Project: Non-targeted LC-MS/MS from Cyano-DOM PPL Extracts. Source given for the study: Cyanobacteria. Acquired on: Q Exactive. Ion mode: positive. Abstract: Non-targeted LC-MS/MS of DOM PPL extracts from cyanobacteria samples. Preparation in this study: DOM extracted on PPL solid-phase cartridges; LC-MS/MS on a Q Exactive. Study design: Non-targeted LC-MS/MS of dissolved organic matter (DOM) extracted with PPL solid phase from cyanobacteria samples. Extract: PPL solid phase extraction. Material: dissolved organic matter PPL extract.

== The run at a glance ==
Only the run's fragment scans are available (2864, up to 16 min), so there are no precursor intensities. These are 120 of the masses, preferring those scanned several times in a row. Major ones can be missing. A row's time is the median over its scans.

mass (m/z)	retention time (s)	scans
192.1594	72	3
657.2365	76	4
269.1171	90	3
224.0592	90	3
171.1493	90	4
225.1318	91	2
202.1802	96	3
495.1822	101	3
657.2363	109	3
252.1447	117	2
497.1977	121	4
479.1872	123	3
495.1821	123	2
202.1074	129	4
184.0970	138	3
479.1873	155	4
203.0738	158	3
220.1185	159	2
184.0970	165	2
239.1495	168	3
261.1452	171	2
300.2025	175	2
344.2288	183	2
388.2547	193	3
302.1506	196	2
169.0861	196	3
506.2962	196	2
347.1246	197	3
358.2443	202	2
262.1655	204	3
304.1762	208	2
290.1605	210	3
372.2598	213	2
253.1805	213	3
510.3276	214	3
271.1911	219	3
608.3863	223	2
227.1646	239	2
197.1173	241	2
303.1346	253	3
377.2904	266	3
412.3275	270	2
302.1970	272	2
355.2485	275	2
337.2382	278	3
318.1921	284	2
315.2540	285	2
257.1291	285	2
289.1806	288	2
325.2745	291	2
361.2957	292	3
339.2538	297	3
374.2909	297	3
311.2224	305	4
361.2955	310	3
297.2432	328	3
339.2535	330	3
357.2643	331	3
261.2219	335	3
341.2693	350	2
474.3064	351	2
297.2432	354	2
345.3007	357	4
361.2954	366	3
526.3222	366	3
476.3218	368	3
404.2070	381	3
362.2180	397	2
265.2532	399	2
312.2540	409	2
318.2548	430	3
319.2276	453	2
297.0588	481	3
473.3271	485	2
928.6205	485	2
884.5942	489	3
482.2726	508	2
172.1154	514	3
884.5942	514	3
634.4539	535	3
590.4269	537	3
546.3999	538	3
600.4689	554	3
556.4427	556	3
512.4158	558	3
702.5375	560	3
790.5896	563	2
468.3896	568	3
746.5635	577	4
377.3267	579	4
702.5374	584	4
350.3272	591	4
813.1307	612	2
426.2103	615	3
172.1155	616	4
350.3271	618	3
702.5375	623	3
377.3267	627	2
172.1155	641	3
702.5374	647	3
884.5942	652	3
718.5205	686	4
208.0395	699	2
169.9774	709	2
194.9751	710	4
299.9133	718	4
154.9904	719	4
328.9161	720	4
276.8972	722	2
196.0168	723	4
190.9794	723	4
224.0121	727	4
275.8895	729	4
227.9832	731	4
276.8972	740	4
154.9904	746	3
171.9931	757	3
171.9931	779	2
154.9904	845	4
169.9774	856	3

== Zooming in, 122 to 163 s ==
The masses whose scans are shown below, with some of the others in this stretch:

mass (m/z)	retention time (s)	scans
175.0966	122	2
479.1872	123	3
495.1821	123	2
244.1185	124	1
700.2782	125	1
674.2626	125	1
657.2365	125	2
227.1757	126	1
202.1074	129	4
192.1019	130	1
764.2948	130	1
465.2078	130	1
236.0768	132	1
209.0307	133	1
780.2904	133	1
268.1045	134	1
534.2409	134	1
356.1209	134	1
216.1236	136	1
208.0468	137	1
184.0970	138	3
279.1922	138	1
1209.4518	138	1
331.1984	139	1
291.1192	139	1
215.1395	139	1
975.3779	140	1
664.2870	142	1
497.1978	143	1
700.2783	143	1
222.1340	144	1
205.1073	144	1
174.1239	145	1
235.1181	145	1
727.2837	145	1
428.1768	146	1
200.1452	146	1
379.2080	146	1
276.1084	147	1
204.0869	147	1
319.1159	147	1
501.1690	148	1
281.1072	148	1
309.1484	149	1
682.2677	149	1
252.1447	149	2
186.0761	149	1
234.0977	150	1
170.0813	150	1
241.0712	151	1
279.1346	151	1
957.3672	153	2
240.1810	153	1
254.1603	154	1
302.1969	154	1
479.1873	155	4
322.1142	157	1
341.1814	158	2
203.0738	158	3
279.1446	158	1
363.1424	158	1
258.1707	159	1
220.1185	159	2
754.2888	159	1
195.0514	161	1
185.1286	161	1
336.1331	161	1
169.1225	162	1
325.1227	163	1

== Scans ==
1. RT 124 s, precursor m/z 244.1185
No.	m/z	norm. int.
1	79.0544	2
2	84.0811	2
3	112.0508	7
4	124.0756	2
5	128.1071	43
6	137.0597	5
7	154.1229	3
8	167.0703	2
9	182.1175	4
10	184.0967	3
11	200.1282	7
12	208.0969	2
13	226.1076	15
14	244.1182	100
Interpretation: Composition C11H18NO5+; not identified further.
Peak assignments: 84.0811 C5H10N+; 124.0756 C7H10NO+; 128.1071 C7H14NO+; 137.0597 C8H9O2+; 154.1229 C9H16NO+; 167.0703 C9H11O3+; 182.1175 C10H16NO2+; 184.0967 C9H14NO3+; 200.1282 C10H18NO3+; 208.0969 C11H14NO3+; 226.1076 C11H16NO4+; 244.1182 C11H18NO5+ precursor

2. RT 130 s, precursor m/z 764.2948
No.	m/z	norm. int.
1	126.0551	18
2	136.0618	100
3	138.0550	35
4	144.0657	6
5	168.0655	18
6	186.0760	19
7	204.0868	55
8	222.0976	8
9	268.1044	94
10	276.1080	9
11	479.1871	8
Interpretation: Best ion formula, uncertain: C28H50N3O21+.

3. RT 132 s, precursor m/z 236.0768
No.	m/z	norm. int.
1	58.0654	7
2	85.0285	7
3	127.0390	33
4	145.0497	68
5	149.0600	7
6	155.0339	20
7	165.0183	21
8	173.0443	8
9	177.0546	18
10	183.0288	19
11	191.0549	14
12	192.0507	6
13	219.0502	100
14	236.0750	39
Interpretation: Likely formula C8H10O7 ([M+NH4]+, ion C8H14NO7+).
Peak assignments: 85.0285 C4H5O2+; 127.0390 C6H7O3+; 145.0497 C6H9O4+; 155.0339 C7H7O4+; 165.0183 C8H5O4+; 173.0443 C7H9O5+; 183.0288 C8H7O5+; 191.0549 C7H11O6+; 192.0507 C6H10NO6+; 219.0502 C8H11O7+; 236.0750 C8H14NO7+ precursor

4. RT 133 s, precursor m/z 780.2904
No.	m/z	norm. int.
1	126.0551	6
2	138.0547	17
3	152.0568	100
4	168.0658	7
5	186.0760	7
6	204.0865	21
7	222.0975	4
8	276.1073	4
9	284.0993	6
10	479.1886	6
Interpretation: Fragments with one fitting formula: 168.0658 C8H10NO3+, 138.0547 C7H8NO2+, 126.0551 C6H8NO2+.

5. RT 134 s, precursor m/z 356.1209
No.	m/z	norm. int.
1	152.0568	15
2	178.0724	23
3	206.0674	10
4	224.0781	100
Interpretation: Likely formula C13H17N5O7 ([M+H]+, ion C13H18N5O7+).
Ranked candidates for C13H17N5O7 [M+H]+: CC(Nc1nc(O)c2ncn(C3OC(CO)C(O)C3O)c2n1)C(=O)O 0.24; O=C(O)CCNc1nc2c(ncn2C2OC(CO)C(O)C2O)c(=O)[nH]1 0.04; CC(=O)C(O)Nc1nc2c(ncn2C2OC(CO)C(O)C2O)c(=O)[nH]1 (in silico) 0.04; not listed 0.68
Peak assignments: 152.0568 C5H6N5O+; 178.0724 C7H8N5O+; 206.0674 C8H8N5O2+; 224.0781 C8H10N5O3+

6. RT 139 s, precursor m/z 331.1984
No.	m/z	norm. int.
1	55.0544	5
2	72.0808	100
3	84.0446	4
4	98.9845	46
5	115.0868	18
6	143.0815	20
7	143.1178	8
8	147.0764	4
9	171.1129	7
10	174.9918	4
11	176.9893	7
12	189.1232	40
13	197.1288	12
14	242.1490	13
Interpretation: Likely formula C14H26N4O5 ([M+H]+, ion C14H27N4O5+).
Ranked candidates for C14H26N4O5 [M+H]+: CC(N)C(=O)NC(C)C(=O)NC(C(=O)NC(C)C(=O)O)C(C)C (in silico) 0.13; not listed 0.87
Peak assignments: 55.0544 C4H7+; 72.0808 C4H10N+; 84.0446 C4H6NO+; 115.0868 C5H11N2O+; 143.0815 C6H11N2O2+; 143.1178 C7H15N2O+; 147.0764 C5H11N2O3+; 171.1129 C8H15N2O2+; 189.1232 C8H17N2O3+; 197.1288 C10H17N2O2+

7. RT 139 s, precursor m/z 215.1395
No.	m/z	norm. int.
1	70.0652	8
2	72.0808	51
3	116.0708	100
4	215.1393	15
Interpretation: [M+H]+ of C10H18N2O3; probably Valylproline, CC(C)C(N)C(=O)N1CCCC1C(=O)O or a near isomer.
Peak assignments: 70.0652 C4H8N+; 72.0808 C4H10N+; 116.0708 C5H10NO2+; 215.1393 C10H19N2O3+ precursor

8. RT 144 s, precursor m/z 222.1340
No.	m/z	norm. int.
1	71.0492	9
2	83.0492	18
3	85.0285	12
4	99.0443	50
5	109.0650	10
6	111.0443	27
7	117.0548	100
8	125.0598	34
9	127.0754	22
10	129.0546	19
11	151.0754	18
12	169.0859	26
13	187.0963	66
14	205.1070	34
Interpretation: Composition C9H20NO5+; not identified further.
Peak assignments: 71.0492 C4H7O+; 83.0492 C5H7O+; 85.0285 C4H5O2+; 99.0443 C5H7O2+; 109.0650 C7H9O+; 111.0443 C6H7O2+; 117.0548 C5H9O3+; 125.0598 C7H9O2+; 127.0754 C7H11O2+; 129.0546 C6H9O3+; 151.0754 C9H11O2+; 169.0859 C9H13O3+; 187.0963 C9H15O4+; 205.1070 C9H17O5+

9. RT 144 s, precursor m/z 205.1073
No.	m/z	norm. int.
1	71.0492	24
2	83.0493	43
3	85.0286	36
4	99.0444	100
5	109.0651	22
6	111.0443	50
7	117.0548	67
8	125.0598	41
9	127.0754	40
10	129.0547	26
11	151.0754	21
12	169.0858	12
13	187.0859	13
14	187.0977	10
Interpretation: Composition C9H17O5+; not identified further. Likely class: Organooxygen compounds.
Peak assignments: 71.0492 C4H7O+; 83.0493 C5H7O+; 85.0286 C4H5O2+; 99.0444 C5H7O2+; 109.0651 C7H9O+; 111.0443 C6H7O2+; 117.0548 C5H9O3+; 125.0598 C7H9O2+; 127.0754 C7H11O2+; 129.0547 C6H9O3+; 151.0754 C9H11O2+; 169.0858 C9H13O3+; 187.0977 C9H15O4+

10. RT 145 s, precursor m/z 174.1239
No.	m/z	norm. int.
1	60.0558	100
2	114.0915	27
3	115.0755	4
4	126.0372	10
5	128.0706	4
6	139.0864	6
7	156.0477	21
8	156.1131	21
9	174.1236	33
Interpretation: Likely formula C7H15N3O2 ([M+H]+, ion C7H16N3O2+).
Peak assignments: 114.0915 C6H12NO+; 115.0755 C6H11O2+; 139.0864 C7H11N2O+; 156.1131 C7H14N3O+; 174.1236 C7H16N3O2+ precursor

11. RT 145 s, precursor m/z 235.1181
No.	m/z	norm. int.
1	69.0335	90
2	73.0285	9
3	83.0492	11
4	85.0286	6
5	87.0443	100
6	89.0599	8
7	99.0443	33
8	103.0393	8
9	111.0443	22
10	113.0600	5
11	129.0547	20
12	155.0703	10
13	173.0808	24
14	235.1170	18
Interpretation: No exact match. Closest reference: Mannitol, OCC(O)C(O)C(O)C(O)CO ([M+H-H2O]+ 165.0757), shifted by +70.0419 (+C4H6O). Ion formula C10H19O6+. The link is tentative.
Peak assignments: 69.0335 C4H5O+; 73.0285 C3H5O2+; 83.0492 C5H7O+; 85.0286 C4H5O2+; 87.0443 C4H7O2+; 99.0443 C5H7O2+; 103.0393 C4H7O3+; 111.0443 C6H7O2+; 129.0547 C6H9O3+; 155.0703 C8H11O3+; 173.0808 C8H13O4+; 235.1170 C10H19O6+ precursor

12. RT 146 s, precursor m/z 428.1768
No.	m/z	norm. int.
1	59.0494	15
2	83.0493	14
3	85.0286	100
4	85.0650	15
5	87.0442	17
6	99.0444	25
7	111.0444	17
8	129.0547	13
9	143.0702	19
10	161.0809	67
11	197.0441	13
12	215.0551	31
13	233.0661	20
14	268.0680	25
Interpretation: Best ion formula, uncertain: C16H30NO12+.
Peak assignments: 59.0494 C3H7O+; 83.0493 C5H7O+; 85.0286 C4H5O2+; 85.0650 C5H9O+; 87.0442 C4H7O2+; 99.0444 C5H7O2+; 111.0444 C6H7O2+; 129.0547 C6H9O3+; 143.0702 C7H11O3+; 161.0809 C7H13O4+; 197.0441 C9H9O5+; 215.0551 C9H11O6+; 233.0661 C9H13O7+

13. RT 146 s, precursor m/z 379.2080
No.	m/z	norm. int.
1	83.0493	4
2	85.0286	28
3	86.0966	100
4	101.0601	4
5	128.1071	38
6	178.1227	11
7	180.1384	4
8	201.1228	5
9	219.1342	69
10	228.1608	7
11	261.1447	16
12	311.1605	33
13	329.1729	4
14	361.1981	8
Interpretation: Likely formula C16H30N2O8 ([M+H]+, ion C16H31N2O8+).
Peak assignments: 85.0286 C4H5O2+; 86.0966 C5H12N+; 128.1071 C7H14NO+; 178.1227 C11H16NO+; 180.1384 C11H18NO+; 201.1228 C9H17N2O3+; 219.1342 C9H19N2O4+; 261.1447 C11H21N2O5+; 311.1605 C15H23N2O5+; 361.1981 C16H29N2O7+

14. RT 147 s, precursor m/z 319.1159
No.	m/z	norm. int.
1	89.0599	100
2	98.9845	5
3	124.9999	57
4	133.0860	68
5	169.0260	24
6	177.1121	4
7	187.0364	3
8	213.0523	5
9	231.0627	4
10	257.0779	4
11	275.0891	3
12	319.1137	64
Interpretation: Likely formula C10H23O9P ([M+H]+, ion C10H24O9P+).
Ranked candidates for C10H23O9P [M+H]+: O=P(O)(O)OCCOCCOCCOCCOCCO (in silico) 0.22; not listed 0.78
Peak assignments: 89.0599 C4H9O2+; 98.9845 H4O4P+; 124.9999 C2H6O4P+; 133.0860 C6H13O3+; 169.0260 C4H10O5P+; 177.1121 C8H17O4+; 213.0523 C6H14O6P+; 319.1137 C10H24O9P+ precursor

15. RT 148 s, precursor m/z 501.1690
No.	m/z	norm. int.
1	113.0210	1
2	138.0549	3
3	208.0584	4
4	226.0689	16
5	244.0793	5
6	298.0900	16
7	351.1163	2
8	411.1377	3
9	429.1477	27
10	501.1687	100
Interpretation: Likely (NAG)(anNAM)-None, CC(=O)NC1C(OC2C3COC(O3)C(NC(C)=O)C2OC(C)C(=O)O)OC(CO)C(O)C1O (C19H30N2O12, [M+Na]+).
Ranked candidates for C19H30N2O12 [M+Na]+: (NAG)(anNAM)-None, CC(=O)NC1C(OC2C3COC(O3)C(NC(C)=O)C2OC(C)C(=O)O)OC(CO)C(O)C1O 0.77; not listed 0.23
Peak assignments: 138.0549 C7H8NO2+; 208.0584 C8H11NNaO4+; 226.0689 C8H13NNaO5+; 244.0793 C8H15NNaO6+; 298.0900 C11H17NNaO7+; 351.1163 C14H20N2NaO7+; 411.1377 C16H24N2NaO9+; 429.1477 C16H26N2NaO10+; 501.1687 C19H30N2NaO12+ precursor

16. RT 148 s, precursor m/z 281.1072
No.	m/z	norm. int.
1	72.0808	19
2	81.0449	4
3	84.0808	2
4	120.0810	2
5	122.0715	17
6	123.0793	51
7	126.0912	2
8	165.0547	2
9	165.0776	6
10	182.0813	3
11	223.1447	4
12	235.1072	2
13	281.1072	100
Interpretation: [M+H]+ of C12H16N4O2S; best candidate, uncertain: Cc1ncc(Cn2c(C)c(CCO)sc2=O)c(N)n1.
Ranked candidates: Cc1ncc(Cn2c(C)c(CCO)sc2=O)c(N)n1 as [M+H]+ 0.51; Cc1ncc(C[n+]2csc(CCOO)c2C)c(N)n1 as [M]+ 0.06; CC1=C(CCO)S(=O)C=[N+]1Cc1cnc(C)nc1N as [M]+ 0.04; Cc1ncc(C[n+]2csc(C(O)CO)c2C)c(N)n1 as [M]+ 0.03; not listed 0.36
Peak assignments: 72.0808 C4H10N+; 81.0449 C4H5N2+; 84.0808 C5H10N+; 120.0810 C8H10N+; 122.0715 C6H8N3+; 123.0793 C6H9N3+•; 126.0912 C7H12NO+; 165.0776 C7H9N4O+; 281.1072 C12H17N4O2S+ precursor

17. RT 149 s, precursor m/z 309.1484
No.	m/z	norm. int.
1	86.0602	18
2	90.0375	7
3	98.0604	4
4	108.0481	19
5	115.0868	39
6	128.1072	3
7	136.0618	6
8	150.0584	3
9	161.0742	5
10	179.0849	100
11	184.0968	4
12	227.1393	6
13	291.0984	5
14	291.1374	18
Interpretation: Likely formula C12H24N2O5S ([M+H]+, ion C12H25N2O5S+).
Peak assignments: 86.0602 C4H8NO+; 90.0375 C3H8NS+; 98.0604 C5H8NO+; 108.0481 C3H10NOS+; 115.0868 C5H11N2O+; 161.0742 C6H13N2OS+; 179.0849 C6H15N2O2S+; 184.0968 C9H14NO3+; 227.1393 C11H19N2O3+; 291.1374 C12H23N2O4S+

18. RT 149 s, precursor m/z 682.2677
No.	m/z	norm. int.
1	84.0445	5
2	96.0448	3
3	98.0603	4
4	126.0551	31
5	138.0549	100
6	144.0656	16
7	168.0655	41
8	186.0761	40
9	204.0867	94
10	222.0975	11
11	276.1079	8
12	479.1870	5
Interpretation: [M+H-H2O]+ of C27H45N3O18; best candidate, uncertain: CC(=O)NC1C(O)OC(CO)C(OC2OC(CO)C(OC3OC(CO)C(O)C(O)C3NC(C)=O)C(OC(C)C(=O)O)C2NC(C)=O)C1O. Likely class: Organooxygen compounds.
Ranked candidates for C27H45N3O18 [M+H-H2O]+: CC(=O)NC1C(O)OC(CO)C(OC2OC(CO)C(OC3OC(CO)C(O)C(O)C3NC(C)=O)C(OC(C)C(=O)O)C2NC(C)=O)C1O 0.50; not listed 0.50
Peak assignments: 84.0445 C4H6NO+; 98.0603 C5H8NO+; 126.0551 C6H8NO2+; 138.0549 C7H8NO2+; 144.0656 C6H10NO3+; 168.0655 C8H10NO3+; 186.0761 C8H12NO4+; 204.0867 C8H14NO5+; 222.0975 C8H16NO6+; 276.1079 C11H18NO7+; 479.1870 C19H31N2O12+

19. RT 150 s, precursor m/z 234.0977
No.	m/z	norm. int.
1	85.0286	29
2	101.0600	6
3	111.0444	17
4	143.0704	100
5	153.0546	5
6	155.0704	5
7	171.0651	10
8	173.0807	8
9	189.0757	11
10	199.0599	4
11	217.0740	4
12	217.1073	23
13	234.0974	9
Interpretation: Composition C9H16NO6+; not identified further.
Peak assignments: 85.0286 C4H5O2+; 101.0600 C5H9O2+; 111.0444 C6H7O2+; 143.0704 C7H11O3+; 153.0546 C8H9O3+; 155.0704 C8H11O3+; 171.0651 C8H11O4+; 173.0807 C8H13O4+; 189.0757 C8H13O5+; 234.0974 C9H16NO6+ precursor

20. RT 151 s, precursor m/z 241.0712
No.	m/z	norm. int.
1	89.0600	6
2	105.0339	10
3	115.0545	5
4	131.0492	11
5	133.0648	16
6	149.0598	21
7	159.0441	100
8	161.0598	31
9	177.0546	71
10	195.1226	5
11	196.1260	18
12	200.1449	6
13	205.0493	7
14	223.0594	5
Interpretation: Likely formula C11H12O6 ([M+H]+, ion C11H13O6+).
Ranked candidates for C11H12O6 [M+H]+: SHCHC, O=C(O)CCC(=O)C1=CC=CC(O)C1C(=O)O 0.32; O=C(O)C1(O)C=C(c2ccoc2)C(O)C(O)C1 0.11; not listed 0.57
Peak assignments: 89.0600 C4H9O2+; 105.0339 C7H5O+; 115.0545 C9H7+; 131.0492 C9H7O+; 133.0648 C9H9O+; 149.0598 C9H9O2+; 159.0441 C10H7O2+; 161.0598 C10H9O2+; 177.0546 C10H9O3+; 205.0493 C11H9O4+; 223.0594 C11H11O5+

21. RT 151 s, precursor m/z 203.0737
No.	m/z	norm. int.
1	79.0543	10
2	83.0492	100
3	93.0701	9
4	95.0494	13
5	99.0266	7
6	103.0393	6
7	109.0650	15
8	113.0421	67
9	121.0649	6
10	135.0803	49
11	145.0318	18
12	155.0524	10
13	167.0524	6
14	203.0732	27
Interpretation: Formula candidates: C9H15O3S+ 0.87. Under C9H15O3S+: assigned ions: 167.0524 C9H11OS+, 155.0524 C8H11OS+, 145.0318 C6H9O2S+, 135.0803 C9H11O+, 121.0649 C8H9O+, 113.0421 C6H9S+, 109.0650 C7H9O+, 103.0393 C4H7O3+, 99.0266 C5H7S+, 95.0494 C6H7O+, 93.0701 C7H9+, 83.0492 C5H7O+, 79.0543 C6H7+.

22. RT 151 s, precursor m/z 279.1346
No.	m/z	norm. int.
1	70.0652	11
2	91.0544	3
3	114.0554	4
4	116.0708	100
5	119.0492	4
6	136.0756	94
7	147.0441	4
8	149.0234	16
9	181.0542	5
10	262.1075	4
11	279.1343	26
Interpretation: Putatively tyrosyl-proline (C14H18N2O4, [M+H]+): NC(Cc1ccc(O)cc1)C(=O)N1CCCC1C(=O)O.
Peak assignments: 70.0652 C4H8N+ pyrrolinium (proline/pyrrolidine immonium); 91.0544 C7H7+ benzyl/tropylium; 114.0554 C5H8NO2+; 116.0708 C5H10NO2+; 119.0492 C8H7O+; 136.0756 C8H10NO+ tyrosine immonium; 147.0441 C9H7O2+; 262.1075 C14H16NO4+; 279.1343 C14H19N2O4+ precursor

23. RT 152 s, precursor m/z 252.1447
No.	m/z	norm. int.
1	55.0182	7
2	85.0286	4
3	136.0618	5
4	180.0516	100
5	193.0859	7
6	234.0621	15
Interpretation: Composition C10H22NO6+; not identified further. This scan alone may not settle the call.

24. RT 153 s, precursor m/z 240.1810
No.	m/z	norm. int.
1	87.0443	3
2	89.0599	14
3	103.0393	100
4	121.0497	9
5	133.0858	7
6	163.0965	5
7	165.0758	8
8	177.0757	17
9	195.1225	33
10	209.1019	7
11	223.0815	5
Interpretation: Likely formula C10H22O5 ([M+NH4]+, ion C10H26NO5+).
Peak assignments: 89.0599 C4H9O2+; 103.0393 C4H7O3+; 121.0497 C4H9O4+; 163.0965 C7H15O4+; 195.1225 C8H19O5+

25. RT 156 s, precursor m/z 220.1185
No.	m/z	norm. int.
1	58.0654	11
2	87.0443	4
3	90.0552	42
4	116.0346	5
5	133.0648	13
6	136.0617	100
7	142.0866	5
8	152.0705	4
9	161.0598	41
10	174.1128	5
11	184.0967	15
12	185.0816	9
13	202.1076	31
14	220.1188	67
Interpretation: Composition C9H18NO5+; not identified further. This scan alone may not settle the call.

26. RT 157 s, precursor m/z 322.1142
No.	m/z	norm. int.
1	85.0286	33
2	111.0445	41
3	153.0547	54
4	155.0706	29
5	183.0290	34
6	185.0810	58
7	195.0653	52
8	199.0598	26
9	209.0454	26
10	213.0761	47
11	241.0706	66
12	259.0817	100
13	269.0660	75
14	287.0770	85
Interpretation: Best ion formula, uncertain: C12H20NO9+.
Peak assignments: 85.0286 C4H5O2+; 111.0445 C6H7O2+; 153.0547 C8H9O3+; 155.0706 C8H11O3+; 185.0810 C9H13O4+; 195.0653 C10H11O4+; 199.0598 C9H11O5+; 209.0454 C10H9O5+; 213.0761 C10H13O5+; 241.0706 C11H13O6+; 259.0817 C11H15O7+; 269.0660 C12H13O7+; 287.0770 C12H15O8+

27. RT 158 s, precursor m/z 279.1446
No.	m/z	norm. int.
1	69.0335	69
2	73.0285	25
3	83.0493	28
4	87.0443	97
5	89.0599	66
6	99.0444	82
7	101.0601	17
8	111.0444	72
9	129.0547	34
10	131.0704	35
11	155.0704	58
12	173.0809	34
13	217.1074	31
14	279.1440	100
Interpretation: Likely formula C12H22O7 ([M+H]+, ion C12H23O7+).
Ranked candidates for C12H22O7 [M+H]+: OCCOCCOC1COC2C(OCCO)COC12 (in silico) 0.11; OCCOCCOCCOC1COC2C(O)COC12 0.09; OCCOCCOC=COC=COCCOCCO 0.07; not listed 0.73
Peak assignments: 69.0335 C4H5O+; 73.0285 C3H5O2+; 83.0493 C5H7O+; 87.0443 C4H7O2+; 89.0599 C4H9O2+; 99.0444 C5H7O2+; 101.0601 C5H9O2+; 111.0444 C6H7O2+; 129.0547 C6H9O3+; 131.0704 C6H11O3+; 173.0809 C8H13O4+; 217.1074 C10H17O5+; 279.1440 C12H23O7+ precursor

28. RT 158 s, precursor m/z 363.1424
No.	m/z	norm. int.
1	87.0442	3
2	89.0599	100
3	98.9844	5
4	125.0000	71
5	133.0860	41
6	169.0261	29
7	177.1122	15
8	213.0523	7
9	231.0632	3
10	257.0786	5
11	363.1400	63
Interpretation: [M+H]+ of C12H27O10P; a weak lead is hexaethylene glycol monophosphate, O=P(O)(O)OCCOCCOCCOCCOCCOCCO or something close to it.
Ranked candidates for C12H27O10P [M+H]+: hexaethylene glycol monophosphate, O=P(O)(O)OCCOCCOCCOCCOCCOCCO 0.38; bis[2-[2-(2-hydroxyethoxy)ethoxy]ethyl] hydrogen phosphate, O=P(O)(OCCOCCOCCO)OCCOCCOCCO 0.11; not listed 0.51
Peak assignments: 89.0599 C4H9O2+; 98.9844 H4O4P+; 125.0000 C2H6O4P+; 133.0860 C6H13O3+; 169.0261 C4H10O5P+; 177.1122 C8H17O4+; 213.0523 C6H14O6P+; 257.0786 C8H18O7P+; 363.1400 C12H28O10P+ precursor

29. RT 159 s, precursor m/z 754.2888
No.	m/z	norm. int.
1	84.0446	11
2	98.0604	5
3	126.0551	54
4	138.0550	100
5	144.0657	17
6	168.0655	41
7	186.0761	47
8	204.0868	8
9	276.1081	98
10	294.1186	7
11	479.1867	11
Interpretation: [M+H-H2O]+ of C30H49N3O20; a weak lead is CC(=O)NC1C(OC2C(CO)OC(O)C(NC(C)=O)C2OC(C)C(=O)O)OC(CO)C(OC2OC(CO)C(O)C(OC(C)C(=O)O)C2NC(C)=O)C1O or something close to it. Likely class: Organooxygen compounds.
Ranked candidates for C30H49N3O20 [M+H-H2O]+: CC(=O)NC1C(OC2C(CO)OC(O)C(NC(C)=O)C2OC(C)C(=O)O)OC(CO)C(OC2OC(CO)C(O)C(OC(C)C(=O)O)C2NC(C)=O)C1O 0.23; not listed 0.77
Peak assignments: 84.0446 C4H6NO+; 98.0604 C5H8NO+; 126.0551 C6H8NO2+; 138.0550 C7H8NO2+; 144.0657 C6H10NO3+; 168.0655 C8H10NO3+; 186.0761 C8H12NO4+; 204.0868 C8H14NO5+; 276.1081 C11H18NO7+; 294.1186 C11H20NO8+; 479.1867 C19H31N2O12+

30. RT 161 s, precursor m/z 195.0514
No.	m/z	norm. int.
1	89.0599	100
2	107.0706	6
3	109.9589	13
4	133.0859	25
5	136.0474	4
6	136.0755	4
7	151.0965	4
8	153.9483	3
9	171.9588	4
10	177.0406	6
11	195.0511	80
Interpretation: Formula candidates: C7H15O2S2+ 0.18. Fragments with one fitting formula: 107.0706 C4H11O3+, 89.0599 C4H9O2+.

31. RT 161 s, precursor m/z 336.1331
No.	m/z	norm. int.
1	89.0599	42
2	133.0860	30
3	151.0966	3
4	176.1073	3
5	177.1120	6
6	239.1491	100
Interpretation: [M+NH4]+ of C10H22O9S; best candidate, uncertain: O=S(=O)(O)OCCOCCOCCOCCOCCO.
Ranked candidates for C10H22O9S [M+NH4]+: O=S(=O)(O)OCCOCCOCCOCCOCCO 0.69; not listed 0.31
Peak assignments: 89.0599 C4H9O2+; 133.0860 C6H13O3+; 177.1120 C8H17O4+; 239.1491 C10H23O6+

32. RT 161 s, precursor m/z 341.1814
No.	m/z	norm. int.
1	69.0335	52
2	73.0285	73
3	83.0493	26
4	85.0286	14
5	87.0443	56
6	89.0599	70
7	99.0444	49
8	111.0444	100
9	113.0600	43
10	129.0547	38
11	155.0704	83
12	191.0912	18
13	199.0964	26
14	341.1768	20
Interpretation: Likely formula C14H28O9 ([M+H]+, ion C14H29O9+).
Peak assignments: 69.0335 C4H5O+; 73.0285 C3H5O2+; 83.0493 C5H7O+; 85.0286 C4H5O2+; 87.0443 C4H7O2+; 89.0599 C4H9O2+; 99.0444 C5H7O2+; 111.0444 C6H7O2+; 113.0600 C6H9O2+; 129.0547 C6H9O3+; 155.0704 C8H11O3+; 191.0912 C8H15O5+

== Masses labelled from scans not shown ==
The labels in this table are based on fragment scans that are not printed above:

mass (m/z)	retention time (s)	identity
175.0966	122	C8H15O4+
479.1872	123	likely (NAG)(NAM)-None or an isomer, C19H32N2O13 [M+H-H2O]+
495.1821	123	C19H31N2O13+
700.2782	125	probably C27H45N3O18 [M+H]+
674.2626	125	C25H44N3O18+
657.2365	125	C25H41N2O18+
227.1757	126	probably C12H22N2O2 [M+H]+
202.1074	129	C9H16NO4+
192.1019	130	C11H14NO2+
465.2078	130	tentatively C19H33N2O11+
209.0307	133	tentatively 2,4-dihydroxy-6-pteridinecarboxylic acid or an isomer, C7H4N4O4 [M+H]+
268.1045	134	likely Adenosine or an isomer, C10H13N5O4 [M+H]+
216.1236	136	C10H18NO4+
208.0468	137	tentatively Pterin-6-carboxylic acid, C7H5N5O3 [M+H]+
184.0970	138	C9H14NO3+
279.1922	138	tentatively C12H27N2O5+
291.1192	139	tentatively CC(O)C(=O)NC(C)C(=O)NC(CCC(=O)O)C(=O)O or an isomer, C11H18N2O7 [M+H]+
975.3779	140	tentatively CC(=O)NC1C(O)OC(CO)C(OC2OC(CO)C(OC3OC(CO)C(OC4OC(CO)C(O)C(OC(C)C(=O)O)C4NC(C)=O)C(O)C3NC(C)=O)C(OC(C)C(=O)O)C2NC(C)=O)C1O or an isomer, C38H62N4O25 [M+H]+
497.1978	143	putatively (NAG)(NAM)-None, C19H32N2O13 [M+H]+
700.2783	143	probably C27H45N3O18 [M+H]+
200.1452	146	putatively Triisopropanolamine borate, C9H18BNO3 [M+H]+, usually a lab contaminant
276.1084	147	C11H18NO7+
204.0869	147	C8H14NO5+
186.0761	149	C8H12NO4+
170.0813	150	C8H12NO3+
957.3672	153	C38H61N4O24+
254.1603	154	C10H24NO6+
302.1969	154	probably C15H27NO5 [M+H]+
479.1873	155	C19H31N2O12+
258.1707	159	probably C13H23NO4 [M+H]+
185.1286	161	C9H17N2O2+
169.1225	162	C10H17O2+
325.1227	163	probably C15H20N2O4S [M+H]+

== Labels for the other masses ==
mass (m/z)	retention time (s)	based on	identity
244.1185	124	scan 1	C11H18NO5+
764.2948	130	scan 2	tentatively C28H50N3O21+
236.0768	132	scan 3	probably C8H10O7 [M+NH4]+
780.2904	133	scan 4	unassigned
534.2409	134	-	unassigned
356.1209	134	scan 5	probably C13H17N5O7 [M+H]+
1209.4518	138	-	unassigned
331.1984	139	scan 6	probably C14H26N4O5 [M+H]+
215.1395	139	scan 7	likely Valylproline or an isomer, C10H18N2O3 [M+H]+
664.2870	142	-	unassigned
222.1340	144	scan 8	C9H20NO5+
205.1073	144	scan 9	C9H17O5+
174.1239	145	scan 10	probably C7H15N3O2 [M+H]+
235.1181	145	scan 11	C10H19O6+
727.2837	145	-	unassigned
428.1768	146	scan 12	tentatively C16H30NO12+
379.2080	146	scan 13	probably C16H30N2O8 [M+H]+
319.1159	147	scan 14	probably C10H23O9P [M+H]+
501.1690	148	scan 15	likely (NAG)(anNAM)-None, C19H30N2O12 [M+Na]+
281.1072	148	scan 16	tentatively Cc1ncc(Cn2c(C)c(CCO)sc2=O)c(N)n1, C12H16N4O2S [M+H]+
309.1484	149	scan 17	probably C12H24N2O5S [M+H]+
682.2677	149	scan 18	tentatively CC(=O)NC1C(O)OC(CO)C(OC2OC(CO)C(OC3OC(CO)C(O)C(O)C3NC(C)=O)C(OC(C)C(=O)O)C2NC(C)=O)C1O, C27H45N3O18 [M+H-H2O]+
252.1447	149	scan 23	probably C10H22NO6+
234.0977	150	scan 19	C9H16NO6+
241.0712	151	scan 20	probably C11H12O6 [M+H]+
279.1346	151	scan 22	putatively tyrosyl-proline, C14H18N2O4 [M+H]+
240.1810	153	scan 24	probably C10H22O5 [M+NH4]+
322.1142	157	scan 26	tentatively C12H20NO9+
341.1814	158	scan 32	probably C14H28O9 [M+H]+
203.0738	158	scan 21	unassigned
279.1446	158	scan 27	probably C12H22O7 [M+H]+
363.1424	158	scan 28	tentatively hexaethylene glycol monophosphate or an isomer, C12H27O10P [M+H]+, usually a lab contaminant
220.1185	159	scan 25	probably C9H18NO5+
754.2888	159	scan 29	tentatively CC(=O)NC1C(OC2C(CO)OC(O)C(NC(C)=O)C2OC(C)C(=O)O)OC(CO)C(OC2OC(CO)C(O)C(OC(C)C(=O)O)C2NC(C)=O)C1O or an isomer, C30H49N3O20 [M+H-H2O]+
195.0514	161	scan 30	unassigned
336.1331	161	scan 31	tentatively O=S(=O)(O)OCCOCCOCCOCCOCCO, C10H22O9S [M+NH4]+, usually a lab contaminant